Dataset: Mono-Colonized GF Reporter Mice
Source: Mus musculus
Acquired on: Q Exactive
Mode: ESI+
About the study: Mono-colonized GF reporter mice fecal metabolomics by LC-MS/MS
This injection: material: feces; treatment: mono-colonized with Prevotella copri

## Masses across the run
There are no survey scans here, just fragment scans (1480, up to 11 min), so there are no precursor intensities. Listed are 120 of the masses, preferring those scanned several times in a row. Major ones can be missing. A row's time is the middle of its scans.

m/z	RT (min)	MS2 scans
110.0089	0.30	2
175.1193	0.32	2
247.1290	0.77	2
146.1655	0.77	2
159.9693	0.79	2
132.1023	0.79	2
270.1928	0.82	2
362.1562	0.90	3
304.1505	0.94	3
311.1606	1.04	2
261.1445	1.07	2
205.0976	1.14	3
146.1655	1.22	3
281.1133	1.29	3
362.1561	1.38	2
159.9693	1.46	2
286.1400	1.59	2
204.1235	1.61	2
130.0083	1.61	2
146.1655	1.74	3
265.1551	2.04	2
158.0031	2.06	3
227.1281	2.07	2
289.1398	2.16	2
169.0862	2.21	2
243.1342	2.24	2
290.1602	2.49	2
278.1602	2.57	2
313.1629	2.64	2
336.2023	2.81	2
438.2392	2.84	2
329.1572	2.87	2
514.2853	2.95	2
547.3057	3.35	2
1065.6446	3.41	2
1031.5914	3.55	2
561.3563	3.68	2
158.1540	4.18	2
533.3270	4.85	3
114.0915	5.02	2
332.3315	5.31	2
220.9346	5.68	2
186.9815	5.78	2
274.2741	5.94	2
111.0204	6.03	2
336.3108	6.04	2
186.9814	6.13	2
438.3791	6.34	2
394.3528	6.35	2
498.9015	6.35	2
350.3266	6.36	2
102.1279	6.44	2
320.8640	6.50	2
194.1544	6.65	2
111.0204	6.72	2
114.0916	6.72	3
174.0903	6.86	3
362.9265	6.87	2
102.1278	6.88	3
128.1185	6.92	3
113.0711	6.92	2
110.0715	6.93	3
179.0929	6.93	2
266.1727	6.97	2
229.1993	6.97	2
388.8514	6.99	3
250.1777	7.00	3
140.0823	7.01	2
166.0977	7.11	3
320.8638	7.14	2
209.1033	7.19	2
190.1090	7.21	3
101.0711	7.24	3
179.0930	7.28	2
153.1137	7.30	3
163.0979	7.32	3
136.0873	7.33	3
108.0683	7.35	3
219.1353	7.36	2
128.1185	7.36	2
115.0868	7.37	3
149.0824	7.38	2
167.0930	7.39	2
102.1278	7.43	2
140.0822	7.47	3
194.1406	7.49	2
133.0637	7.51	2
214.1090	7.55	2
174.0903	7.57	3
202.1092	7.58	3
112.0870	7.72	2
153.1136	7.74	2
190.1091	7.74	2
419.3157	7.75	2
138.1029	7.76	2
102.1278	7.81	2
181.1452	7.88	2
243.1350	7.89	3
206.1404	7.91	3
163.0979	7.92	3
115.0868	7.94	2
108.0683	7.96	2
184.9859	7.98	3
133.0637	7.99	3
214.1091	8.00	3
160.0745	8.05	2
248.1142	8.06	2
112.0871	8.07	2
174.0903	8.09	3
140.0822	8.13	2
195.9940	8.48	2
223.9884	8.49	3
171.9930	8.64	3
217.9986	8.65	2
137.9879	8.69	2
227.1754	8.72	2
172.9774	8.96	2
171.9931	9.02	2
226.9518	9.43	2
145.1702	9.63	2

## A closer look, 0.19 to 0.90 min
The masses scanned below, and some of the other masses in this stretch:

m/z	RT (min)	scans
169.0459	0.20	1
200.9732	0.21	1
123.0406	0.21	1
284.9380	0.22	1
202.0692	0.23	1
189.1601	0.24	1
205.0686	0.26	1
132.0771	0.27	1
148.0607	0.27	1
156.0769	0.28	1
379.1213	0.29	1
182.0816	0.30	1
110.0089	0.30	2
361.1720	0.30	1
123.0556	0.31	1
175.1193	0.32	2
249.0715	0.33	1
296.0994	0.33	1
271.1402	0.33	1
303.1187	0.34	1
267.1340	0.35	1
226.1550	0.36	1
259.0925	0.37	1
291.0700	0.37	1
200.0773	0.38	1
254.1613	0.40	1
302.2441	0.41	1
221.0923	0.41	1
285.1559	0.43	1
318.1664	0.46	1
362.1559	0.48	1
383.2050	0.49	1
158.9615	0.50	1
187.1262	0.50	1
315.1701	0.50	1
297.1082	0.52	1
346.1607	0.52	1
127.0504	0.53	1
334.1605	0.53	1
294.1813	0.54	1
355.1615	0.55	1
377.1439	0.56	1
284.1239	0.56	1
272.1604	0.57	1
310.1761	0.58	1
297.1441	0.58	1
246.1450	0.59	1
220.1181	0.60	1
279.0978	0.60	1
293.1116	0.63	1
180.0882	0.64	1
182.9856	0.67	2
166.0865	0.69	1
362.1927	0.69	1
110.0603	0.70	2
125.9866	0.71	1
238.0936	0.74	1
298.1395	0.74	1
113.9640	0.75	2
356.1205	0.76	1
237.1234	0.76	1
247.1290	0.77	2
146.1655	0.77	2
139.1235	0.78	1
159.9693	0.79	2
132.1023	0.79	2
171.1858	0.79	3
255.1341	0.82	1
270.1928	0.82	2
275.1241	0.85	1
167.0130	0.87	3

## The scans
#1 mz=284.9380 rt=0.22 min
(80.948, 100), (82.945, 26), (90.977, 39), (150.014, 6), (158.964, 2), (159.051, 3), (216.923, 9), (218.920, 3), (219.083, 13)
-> Reads as inorganic or metal-containing ion.

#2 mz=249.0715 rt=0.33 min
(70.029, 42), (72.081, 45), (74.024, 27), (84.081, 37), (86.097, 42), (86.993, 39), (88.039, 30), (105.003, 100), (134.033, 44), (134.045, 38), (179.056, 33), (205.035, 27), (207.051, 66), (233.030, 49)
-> Best ion formula, uncertain: C8H13N2O7+. A better scan would help confirm this.
Peaks:
- 207.051 C7H11O7+ loss of CH2N2
- 205.035 C7H9O7+ loss of CH4N2
- 179.056 C6H11O6+ loss of C2H2N2O
- 134.045 C4H8NO4+
- 88.039 C3H6NO2+
- 86.097 C5H12N+
- 84.081 C5H10N+
- 74.024 C2H4NO2+
- 72.081 C4H10N+
- 70.029 C3H4NO+

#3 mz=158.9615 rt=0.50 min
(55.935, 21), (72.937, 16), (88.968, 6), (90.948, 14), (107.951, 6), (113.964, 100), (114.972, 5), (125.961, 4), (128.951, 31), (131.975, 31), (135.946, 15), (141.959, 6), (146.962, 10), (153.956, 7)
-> Reads as salt cluster ion.

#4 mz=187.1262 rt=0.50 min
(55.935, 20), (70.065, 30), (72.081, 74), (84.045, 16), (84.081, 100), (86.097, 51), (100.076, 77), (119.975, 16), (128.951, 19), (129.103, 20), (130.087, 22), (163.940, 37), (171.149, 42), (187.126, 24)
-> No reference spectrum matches. Formula: undetermined. Small ions: 86.097 C5H12N+, 84.081 C5H10N+, 72.081 C4H10N+, 70.065 C4H8N+. Possible markers: 86.097 (leucine or isoleucine immonium), 84.081 (lysine or pipecolate immonium), 70.065 (proline immonium).

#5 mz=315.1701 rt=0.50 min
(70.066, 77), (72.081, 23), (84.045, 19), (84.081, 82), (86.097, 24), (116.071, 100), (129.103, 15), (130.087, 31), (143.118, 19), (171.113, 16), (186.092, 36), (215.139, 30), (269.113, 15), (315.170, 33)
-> Best ion formula, uncertain: C18H23N2O3+. The call may need more than this one scan.
Peaks:
- 315.170 C18H23N2O3+ precursor
- 215.139 C10H19N2O3+
- 186.092 C12H12NO+
- 171.113 C8H15N2O2+
- 143.118 C7H15N2O+
- 130.087 C6H12NO2+
- 129.103 C6H13N2O+
- 116.071 C5H10NO2+
- 86.097 C5H12N+
- 84.081 C5H10N+
- 84.045 C4H6NO+
- 72.081 C4H10N+
- 70.066 C4H8N+

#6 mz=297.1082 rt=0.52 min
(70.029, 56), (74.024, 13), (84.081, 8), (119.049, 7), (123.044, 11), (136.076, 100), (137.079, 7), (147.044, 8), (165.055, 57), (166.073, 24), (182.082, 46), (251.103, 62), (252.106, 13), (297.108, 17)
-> Tentatively NC(CC(=O)NC(Cc1ccc(O)cc1)C(=O)O)C(=O)O (C13H16N2O6, [M+H]+).
Chance of each structure for C13H16N2O6 [M+H]+:
- NC(CC(=O)NC(Cc1ccc(O)cc1)C(=O)O)C(=O)O, p=0.62
- Aspartyltyrosine, NC(CC(=O)O)C(=O)NC(Cc1ccc(O)cc1)C(=O)O, p=0.09
- none of these, p=0.29
Peaks:
- 297.108 C13H17N2O6+ precursor
- 251.103 C12H15N2O4+ loss of CH2O2
- 182.082 C9H12NO3+
- 165.055 C9H9O3+
- 147.044 C9H7O2+
- 136.076 C8H10NO+
- 123.044 C7H7O2+
- 119.049 C8H7O+
- 84.081 C5H10N+
- 74.024 C2H4NO2+
- 70.029 C3H4NO+

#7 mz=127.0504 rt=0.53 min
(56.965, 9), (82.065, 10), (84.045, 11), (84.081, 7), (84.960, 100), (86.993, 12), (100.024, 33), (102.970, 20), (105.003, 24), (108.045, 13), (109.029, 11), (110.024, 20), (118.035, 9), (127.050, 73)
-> [M+H]+ of C5H6N2O2, probably Thymine, Cc1cnc(O)nc1O. Much of the strong signal is not assigned to this ion.

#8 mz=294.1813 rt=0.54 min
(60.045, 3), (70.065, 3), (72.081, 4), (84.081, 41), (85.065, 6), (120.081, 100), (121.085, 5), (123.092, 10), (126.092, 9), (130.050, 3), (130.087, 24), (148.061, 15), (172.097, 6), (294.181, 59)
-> Best ion formula, uncertain: C15H24N3O3+. Class: Carboxylic acids and derivatives.
Chance of each structure for C15H23N3O3 [M+H]+:
- phenylalanyllysine, NCCCCC(NC(=O)C(N)Cc1ccccc1)C(=O)O, p=0.41
- none of these, p=0.59
Peaks:
- 294.181 C15H24N3O3+ precursor
- 172.097 C8H14NO3+
- 130.087 C6H12NO2+
- 126.092 C7H12NO+
- 123.092 C7H11N2+
- 120.081 C8H10N+
- 85.065 C5H9O+
- 84.081 C5H10N+

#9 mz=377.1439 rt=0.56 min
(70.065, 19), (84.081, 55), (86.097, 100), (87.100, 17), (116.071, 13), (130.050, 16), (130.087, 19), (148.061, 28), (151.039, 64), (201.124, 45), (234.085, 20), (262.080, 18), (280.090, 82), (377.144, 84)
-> Best ion formula, uncertain: C15H22N4NaO6+.
Chance of each structure for C15H22N4O6 [M+Na]+:
- NC(=O)CCC(NC(=O)C1CCC(=O)N1)C(=O)N1CCCC1C(=O)O (in silico), p=0.15
- none of these, p=0.85
Peaks:
- 377.144 C15H22N4NaO6+ precursor
- 280.090 C10H15N3NaO5+ loss of C5H7NO
- 262.080 C10H13N3NaO4+
- 234.085 C9H13N3NaO3+
- 201.124 C9H17N2O3+
- 151.039 C8H7O3+
- 148.061 C5H10NO4+
- 130.087 C6H12NO2+
- 130.050 C5H8NO3+
- 116.071 C5H10NO2+
- 86.097 C5H12N+
- 84.081 C5H10N+
- 70.065 C4H8N+

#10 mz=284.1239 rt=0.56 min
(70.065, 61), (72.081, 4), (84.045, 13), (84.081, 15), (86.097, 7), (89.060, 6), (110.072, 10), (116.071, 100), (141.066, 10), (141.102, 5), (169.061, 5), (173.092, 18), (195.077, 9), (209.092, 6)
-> Tentatively O=C1CCC(C(=O)NCC(=O)N2CCCC2C(=O)O)N1 or a related isomer (C12H17N3O5, [M+H]+).
Peaks:
- 209.092 C10H13N2O3+ loss of C2H5NO2
- 195.077 C9H11N2O3+ loss of C3H7NO2
- 173.092 C7H13N2O3+
- 169.061 C7H9N2O3+
- 141.102 C7H13N2O+
- 141.066 C6H9N2O2+
- 116.071 C5H10NO2+
- 110.072 C5H8N3+
- 89.060 C4H9O2+
- 86.097 C5H12N+
- 84.081 C5H10N+
- 84.045 C4H6NO+
- 70.065 C4H8N+

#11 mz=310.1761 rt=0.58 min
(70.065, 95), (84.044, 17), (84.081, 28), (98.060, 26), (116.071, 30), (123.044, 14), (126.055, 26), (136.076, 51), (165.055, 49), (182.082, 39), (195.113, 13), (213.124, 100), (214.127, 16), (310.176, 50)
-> [M+H]+ of C15H23N3O4; probably Pro-Pro-Pro, O=C(O)C1CCCN1C(=O)C1CCCN1C(=O)C1CCCN1 or a near isomer. Class: Polypeptides.
Peaks:
- 310.176 C15H24N3O4+ precursor
- 213.124 C10H17N2O3+ loss of C5H7NO
- 195.113 C10H15N2O2+
- 182.082 C9H12NO3+
- 165.055 C9H9O3+
- 136.076 C8H10NO+
- 126.055 C6H8NO2+
- 123.044 C7H7O2+
- 116.071 C5H10NO2+
- 98.060 C5H8NO+
- 84.081 C5H10N+
- 84.044 C4H6NO+
- 70.065 C4H8N+

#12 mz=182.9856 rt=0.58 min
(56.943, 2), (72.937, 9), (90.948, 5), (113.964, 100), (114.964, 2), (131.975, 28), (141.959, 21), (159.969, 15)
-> Reads as inorganic or metal-containing ion.

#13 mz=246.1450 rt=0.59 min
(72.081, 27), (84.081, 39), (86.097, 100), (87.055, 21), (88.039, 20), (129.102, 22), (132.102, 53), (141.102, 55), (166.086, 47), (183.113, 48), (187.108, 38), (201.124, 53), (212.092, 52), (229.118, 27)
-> Likely formula C10H19N3O4 ([M+H]+, ion C10H20N3O4+). Class: Carboxylic acids and derivatives.
Chance of each structure for C10H19N3O4 [M+H]+:
- Asn-Leu, CC(C)CC(NC(=O)C(N)CC(N)=O)C(=O)O, p=0.12
- Asparaginyl-Isoleucine, CCC(C)C(NC(=O)C(N)CC(N)=O)C(=O)O, p=0.04
- none of these, p=0.84
Peaks:
- 229.118 C10H17N2O4+ loss of NH3
- 201.124 C9H17N2O3+ loss of CH3NO
- 187.108 C8H15N2O3+ loss of C2H5NO
- 183.113 C9H15N2O2+ loss of CH5NO2
- 166.086 C9H12NO2+
- 141.102 C7H13N2O+
- 132.102 C6H14NO2+
- 129.102 C6H13N2O+
- 88.039 C3H6NO2+
- 87.055 C3H7N2O+
- 86.097 C5H12N+
- 84.081 C5H10N+
- 72.081 C4H10N+

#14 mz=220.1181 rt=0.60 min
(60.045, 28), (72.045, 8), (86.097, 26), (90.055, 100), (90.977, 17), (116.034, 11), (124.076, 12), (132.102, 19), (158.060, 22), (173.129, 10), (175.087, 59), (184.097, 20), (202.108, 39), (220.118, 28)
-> [M+H]+ of C9H17NO5, probably pantothenic acid, CC(C)(CO)C(O)C(=O)NCCC(=O)O. Class: Organooxygen compounds.
Chance of each structure for C9H17NO5 [M+H]+:
- pantothenic acid, CC(C)(CO)C(O)C(=O)NCCC(=O)O, p=0.85
- none of these, p=0.15
Peaks:
- 220.118 C9H18NO5+ precursor
- 202.108 C9H16NO4+ loss of H2O
- 184.097 C9H14NO3+ loss of 2 H2O
- 132.102 C6H14NO2+ loss of C3H4O3
- 124.076 C7H10NO+
- 116.034 C4H6NO3+ from *C(=O)NCCC(=O)O
- 90.055 C3H8NO2+
- 86.097 C5H12N+
- 72.045 C3H6NO+
- 60.045 C2H6NO+

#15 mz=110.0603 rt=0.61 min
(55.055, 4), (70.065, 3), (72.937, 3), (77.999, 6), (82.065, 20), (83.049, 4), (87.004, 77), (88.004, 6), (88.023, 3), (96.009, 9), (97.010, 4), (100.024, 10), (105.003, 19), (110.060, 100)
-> Composition C6H8NO+; not identified further. Possibly formed in the source.

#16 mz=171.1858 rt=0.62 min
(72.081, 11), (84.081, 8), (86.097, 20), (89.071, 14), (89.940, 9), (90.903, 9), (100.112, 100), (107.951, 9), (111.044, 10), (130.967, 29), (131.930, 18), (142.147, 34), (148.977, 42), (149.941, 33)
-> Likely formula C10H22N2 ([M+H]+, ion C10H23N2+).
Chance of each structure for C10H22N2 [M+H]+:
- N,N,N',N'-tetraethylethene-1,2-diamine, CCN(C=CN(CC)CC)CC, p=0.16
- none of these, p=0.84
Peaks:
- 100.112 C6H14N+ loss of C4H9N
- 86.097 C5H12N+ loss of C5H11N
- 84.081 C5H10N+ loss of C5H13N
- 72.081 C4H10N+ loss of C6H13N

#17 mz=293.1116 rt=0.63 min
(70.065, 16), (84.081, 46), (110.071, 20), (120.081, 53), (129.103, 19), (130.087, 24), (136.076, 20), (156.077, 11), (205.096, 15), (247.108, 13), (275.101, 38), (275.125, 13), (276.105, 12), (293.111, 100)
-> Best ion formula, uncertain: C12H18N2NaO5+. Another ion of the same compound would help confirm this.
Peaks:
- 293.111 C12H18N2NaO5+ precursor
- 275.101 C12H16N2NaO4+ loss of H2O
- 205.096 C9H14N2NaO2+ loss of C3H4O3
- 136.076 C8H10NO+
- 130.087 C6H12NO2+
- 129.103 C6H13N2O+
- 120.081 C8H10N+
- 84.081 C5H10N+
- 70.065 C4H8N+

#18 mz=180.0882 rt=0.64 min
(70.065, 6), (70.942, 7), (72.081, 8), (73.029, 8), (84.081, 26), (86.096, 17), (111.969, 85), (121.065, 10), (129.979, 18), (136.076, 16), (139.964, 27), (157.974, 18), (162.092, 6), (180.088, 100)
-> Best ion formula, uncertain: C7H10N5O+. The call may need more than this one scan. Much of the strong signal is not assigned to this ion.

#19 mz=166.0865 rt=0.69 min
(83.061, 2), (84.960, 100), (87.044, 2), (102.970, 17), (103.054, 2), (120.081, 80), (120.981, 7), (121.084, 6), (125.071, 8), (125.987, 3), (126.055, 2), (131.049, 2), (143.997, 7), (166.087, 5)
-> Composition C9H12NO2+; not identified further. Much of the strong signal is not assigned to this ion.

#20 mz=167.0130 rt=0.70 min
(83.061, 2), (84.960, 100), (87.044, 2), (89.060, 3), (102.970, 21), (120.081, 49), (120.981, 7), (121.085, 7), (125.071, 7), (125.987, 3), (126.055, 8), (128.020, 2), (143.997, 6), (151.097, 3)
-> Probably not a sample metabolite as such: calcium adduct ion, CaC5H7N2O2+.

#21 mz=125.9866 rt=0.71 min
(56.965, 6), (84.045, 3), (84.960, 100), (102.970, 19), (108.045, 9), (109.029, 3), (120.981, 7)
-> Probably not a sample metabolite as such: calcium adduct ion, CaC3H4NO2+.

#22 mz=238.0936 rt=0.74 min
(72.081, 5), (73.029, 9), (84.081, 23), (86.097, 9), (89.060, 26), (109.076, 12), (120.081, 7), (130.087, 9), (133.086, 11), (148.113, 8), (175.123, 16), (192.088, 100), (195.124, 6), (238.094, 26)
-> Tentatively Sepiapterin, CC(O)C(=O)C1=Nc2c([nH]c(N)nc2=O)NC1 (C9H11N5O3, [M+H]+).
Chance of each structure for C9H11N5O3 [M+H]+:
- Sepiapterin, CC(O)C(=O)C1=Nc2c([nH]c(N)nc2=O)NC1, p=0.50
- none of these, p=0.50
Peaks:
- 238.094 C9H12N5O3+ precursor
- 192.088 C8H10N5O+ loss of CH2O2
- 109.076 C6H9N2+
- 89.060 C4H9O2+
- 84.081 C5H10N+
- 73.029 C3H5O2+

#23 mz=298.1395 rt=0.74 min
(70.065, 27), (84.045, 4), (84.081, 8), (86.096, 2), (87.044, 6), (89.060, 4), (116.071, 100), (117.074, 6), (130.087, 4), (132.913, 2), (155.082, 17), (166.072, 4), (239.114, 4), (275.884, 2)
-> Likely formula C13H19N3O5 ([M+H]+, ion C13H20N3O5+).
Chance of each structure for C13H19N3O5 [M+H]+:
- CC(NC(=O)C1CCC(=O)N1)C(=O)N1CCCC1C(=O)O (in silico), p=0.22
- none of these, p=0.78
Peaks:
- 155.082 C7H11N2O2+
- 116.071 C5H10NO2+
- 87.044 C4H7O2+
- 84.081 C5H10N+
- 70.065 C4H8N+

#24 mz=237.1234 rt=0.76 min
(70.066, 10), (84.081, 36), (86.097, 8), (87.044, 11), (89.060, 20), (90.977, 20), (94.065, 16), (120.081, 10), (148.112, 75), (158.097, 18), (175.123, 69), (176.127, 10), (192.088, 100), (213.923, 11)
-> Best ion formula, uncertain: C12H17N2O3+.
Chance of each structure for C12H18N2O4 [M+H-H2O]+:
- pyrraline, NC(CCCCn1c(C=O)ccc1CO)C(=O)O, p=0.23
- none of these, p=0.77
Peaks:
- 175.123 C11H15N2+ loss of CH2O3
- 158.097 C11H12N+ loss of CH5NO3
- 148.112 C10H14N+ loss of C2H3NO3
- 120.081 C8H10N+
- 94.065 C6H8N+
- 87.044 C4H7O2+
- 86.097 C5H12N+
- 84.081 C5H10N+
- 70.066 C4H8N+

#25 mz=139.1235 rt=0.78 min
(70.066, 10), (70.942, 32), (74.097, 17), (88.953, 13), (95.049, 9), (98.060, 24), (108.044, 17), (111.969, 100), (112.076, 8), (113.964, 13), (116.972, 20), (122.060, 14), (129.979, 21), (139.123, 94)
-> Best ion formula, uncertain: C8H15N2+. The call may need more than this one scan. Much of the strong signal is not assigned to this ion.

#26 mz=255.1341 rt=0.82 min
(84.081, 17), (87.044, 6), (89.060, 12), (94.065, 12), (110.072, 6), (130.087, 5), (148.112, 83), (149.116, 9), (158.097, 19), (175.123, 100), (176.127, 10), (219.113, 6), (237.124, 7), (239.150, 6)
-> Tentatively pyrraline, NC(CCCCn1c(C=O)ccc1CO)C(=O)O (C12H18N2O4, [M+H]+). Class: Carboxylic acids and derivatives.
Chance of each structure for C12H18N2O4 [M+H]+:
- pyrraline, NC(CCCCn1c(C=O)ccc1CO)C(=O)O, p=0.68
- NC(CCCCc1cc(CO)[nH]c1C=O)C(=O)O, p=0.04
- none of these, p=0.28
Peaks:
- 237.124 C12H17N2O3+ loss of H2O
- 219.113 C12H15N2O2+ loss of 2 H2O
- 175.123 C11H15N2+ loss of CH4O4
- 158.097 C11H12N+
- 148.112 C10H14N+
- 130.087 C6H12NO2+
- 94.065 C6H8N+
- 89.060 C4H9O2+
- 87.044 C4H7O2+
- 84.081 C5H10N+

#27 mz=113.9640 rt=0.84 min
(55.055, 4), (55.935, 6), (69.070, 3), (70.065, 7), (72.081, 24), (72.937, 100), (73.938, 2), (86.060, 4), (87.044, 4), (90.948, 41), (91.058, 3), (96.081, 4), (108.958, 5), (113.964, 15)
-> Probably not a sample metabolite as such: iron adduct ion, FeC2H4NO+.

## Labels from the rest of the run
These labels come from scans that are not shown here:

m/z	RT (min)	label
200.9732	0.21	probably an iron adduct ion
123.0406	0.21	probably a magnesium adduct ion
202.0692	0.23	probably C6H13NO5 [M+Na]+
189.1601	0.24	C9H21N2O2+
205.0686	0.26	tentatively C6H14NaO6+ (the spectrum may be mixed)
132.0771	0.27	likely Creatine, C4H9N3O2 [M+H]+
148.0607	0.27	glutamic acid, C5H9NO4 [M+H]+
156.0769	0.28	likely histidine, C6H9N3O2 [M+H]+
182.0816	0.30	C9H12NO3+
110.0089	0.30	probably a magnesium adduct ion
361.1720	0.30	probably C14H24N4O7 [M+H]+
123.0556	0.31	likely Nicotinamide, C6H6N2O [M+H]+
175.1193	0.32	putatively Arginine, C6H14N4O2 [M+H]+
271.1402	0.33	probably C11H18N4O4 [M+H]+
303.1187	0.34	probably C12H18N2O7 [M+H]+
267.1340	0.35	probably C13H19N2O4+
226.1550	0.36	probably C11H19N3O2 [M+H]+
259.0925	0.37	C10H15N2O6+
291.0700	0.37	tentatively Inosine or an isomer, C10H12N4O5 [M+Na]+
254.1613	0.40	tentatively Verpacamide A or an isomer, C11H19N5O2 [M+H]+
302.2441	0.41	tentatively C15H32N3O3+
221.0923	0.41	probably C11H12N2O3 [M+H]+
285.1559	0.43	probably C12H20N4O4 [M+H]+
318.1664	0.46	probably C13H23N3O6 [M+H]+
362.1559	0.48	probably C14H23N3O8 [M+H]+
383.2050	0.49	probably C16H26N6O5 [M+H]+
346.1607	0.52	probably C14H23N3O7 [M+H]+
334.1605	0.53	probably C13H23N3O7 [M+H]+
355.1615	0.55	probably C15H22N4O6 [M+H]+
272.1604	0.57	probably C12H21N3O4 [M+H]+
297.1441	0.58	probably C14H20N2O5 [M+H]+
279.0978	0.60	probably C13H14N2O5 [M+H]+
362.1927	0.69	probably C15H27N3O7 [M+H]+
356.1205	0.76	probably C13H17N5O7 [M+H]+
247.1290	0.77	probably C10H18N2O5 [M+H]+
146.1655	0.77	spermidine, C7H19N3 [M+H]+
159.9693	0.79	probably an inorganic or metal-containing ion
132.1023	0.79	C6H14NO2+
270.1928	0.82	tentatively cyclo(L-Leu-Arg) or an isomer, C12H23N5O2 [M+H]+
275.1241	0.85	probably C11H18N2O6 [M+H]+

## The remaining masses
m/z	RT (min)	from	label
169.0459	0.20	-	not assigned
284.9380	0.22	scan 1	probably an inorganic or metal-containing ion
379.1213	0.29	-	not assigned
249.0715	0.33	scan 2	tentatively C8H13N2O7+
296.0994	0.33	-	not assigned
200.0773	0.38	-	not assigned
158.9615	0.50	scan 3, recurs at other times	probably a salt cluster ion (perhaps background, or a peak's tail)
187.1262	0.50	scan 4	not assigned
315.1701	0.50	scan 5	tentatively C18H23N2O3+
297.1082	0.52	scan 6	tentatively NC(CC(=O)NC(Cc1ccc(O)cc1)C(=O)O)C(=O)O, C13H16N2O6 [M+H]+
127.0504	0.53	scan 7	likely Thymine, C5H6N2O2 [M+H]+ (the spectrum may be mixed)
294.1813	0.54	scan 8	tentatively C15H24N3O3+
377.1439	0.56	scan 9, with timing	probably [M+Na]+ of the molecule that gives 355.1615 (C15H22N4O6)
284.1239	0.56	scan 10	tentatively O=C1CCC(C(=O)NCC(=O)N2CCCC2C(=O)O)N1 or an isomer, C12H17N3O5 [M+H]+
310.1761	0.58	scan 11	likely Pro-Pro-Pro or an isomer, C15H23N3O4 [M+H]+
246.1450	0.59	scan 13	probably C10H19N3O4 [M+H]+
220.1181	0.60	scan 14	likely pantothenic acid, C9H17NO5 [M+H]+
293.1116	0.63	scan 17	tentatively C12H18N2NaO5+
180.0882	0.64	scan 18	tentatively C7H10N5O+ (the spectrum may be mixed)
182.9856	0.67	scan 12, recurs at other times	probably an inorganic or metal-containing ion (perhaps background, or a peak's tail)
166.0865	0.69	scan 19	probably C9H12NO2+ (the spectrum may be mixed)
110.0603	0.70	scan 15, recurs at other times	probably C6H8NO+ (perhaps background, or a peak's tail)
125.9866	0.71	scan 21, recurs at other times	probably a calcium adduct ion (perhaps background, or a peak's tail)
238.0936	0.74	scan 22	tentatively Sepiapterin, C9H11N5O3 [M+H]+
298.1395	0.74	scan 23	probably C13H19N3O5 [M+H]+
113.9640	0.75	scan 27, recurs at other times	probably an iron adduct ion (perhaps background, or a peak's tail)
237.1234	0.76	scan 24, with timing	probably [M+H-H2O]+ of the molecule that gives 255.1341 (tentatively pyrraline)
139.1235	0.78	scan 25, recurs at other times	tentatively C8H15N2+ (the spectrum may be mixed) (perhaps background, or a peak's tail)
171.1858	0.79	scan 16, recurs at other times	probably C10H22N2 [M+H]+ (perhaps background, or a peak's tail)
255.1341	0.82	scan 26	tentatively pyrraline, C12H18N2O4 [M+H]+
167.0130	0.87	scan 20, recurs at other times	probably a calcium adduct ion (perhaps background, or a peak's tail)

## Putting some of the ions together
- At 0.55 min, 2 masses probably come from one molecule, C15H22N4O6: 355.1615 [M+H]+ and 377.1439 [M+Na]+.
- At 0.82 min, 2 masses probably come from one molecule, tentatively pyrraline (C12H18N2O4): 255.1341 [M+H]+ and 237.1234 [M+H-H2O]+.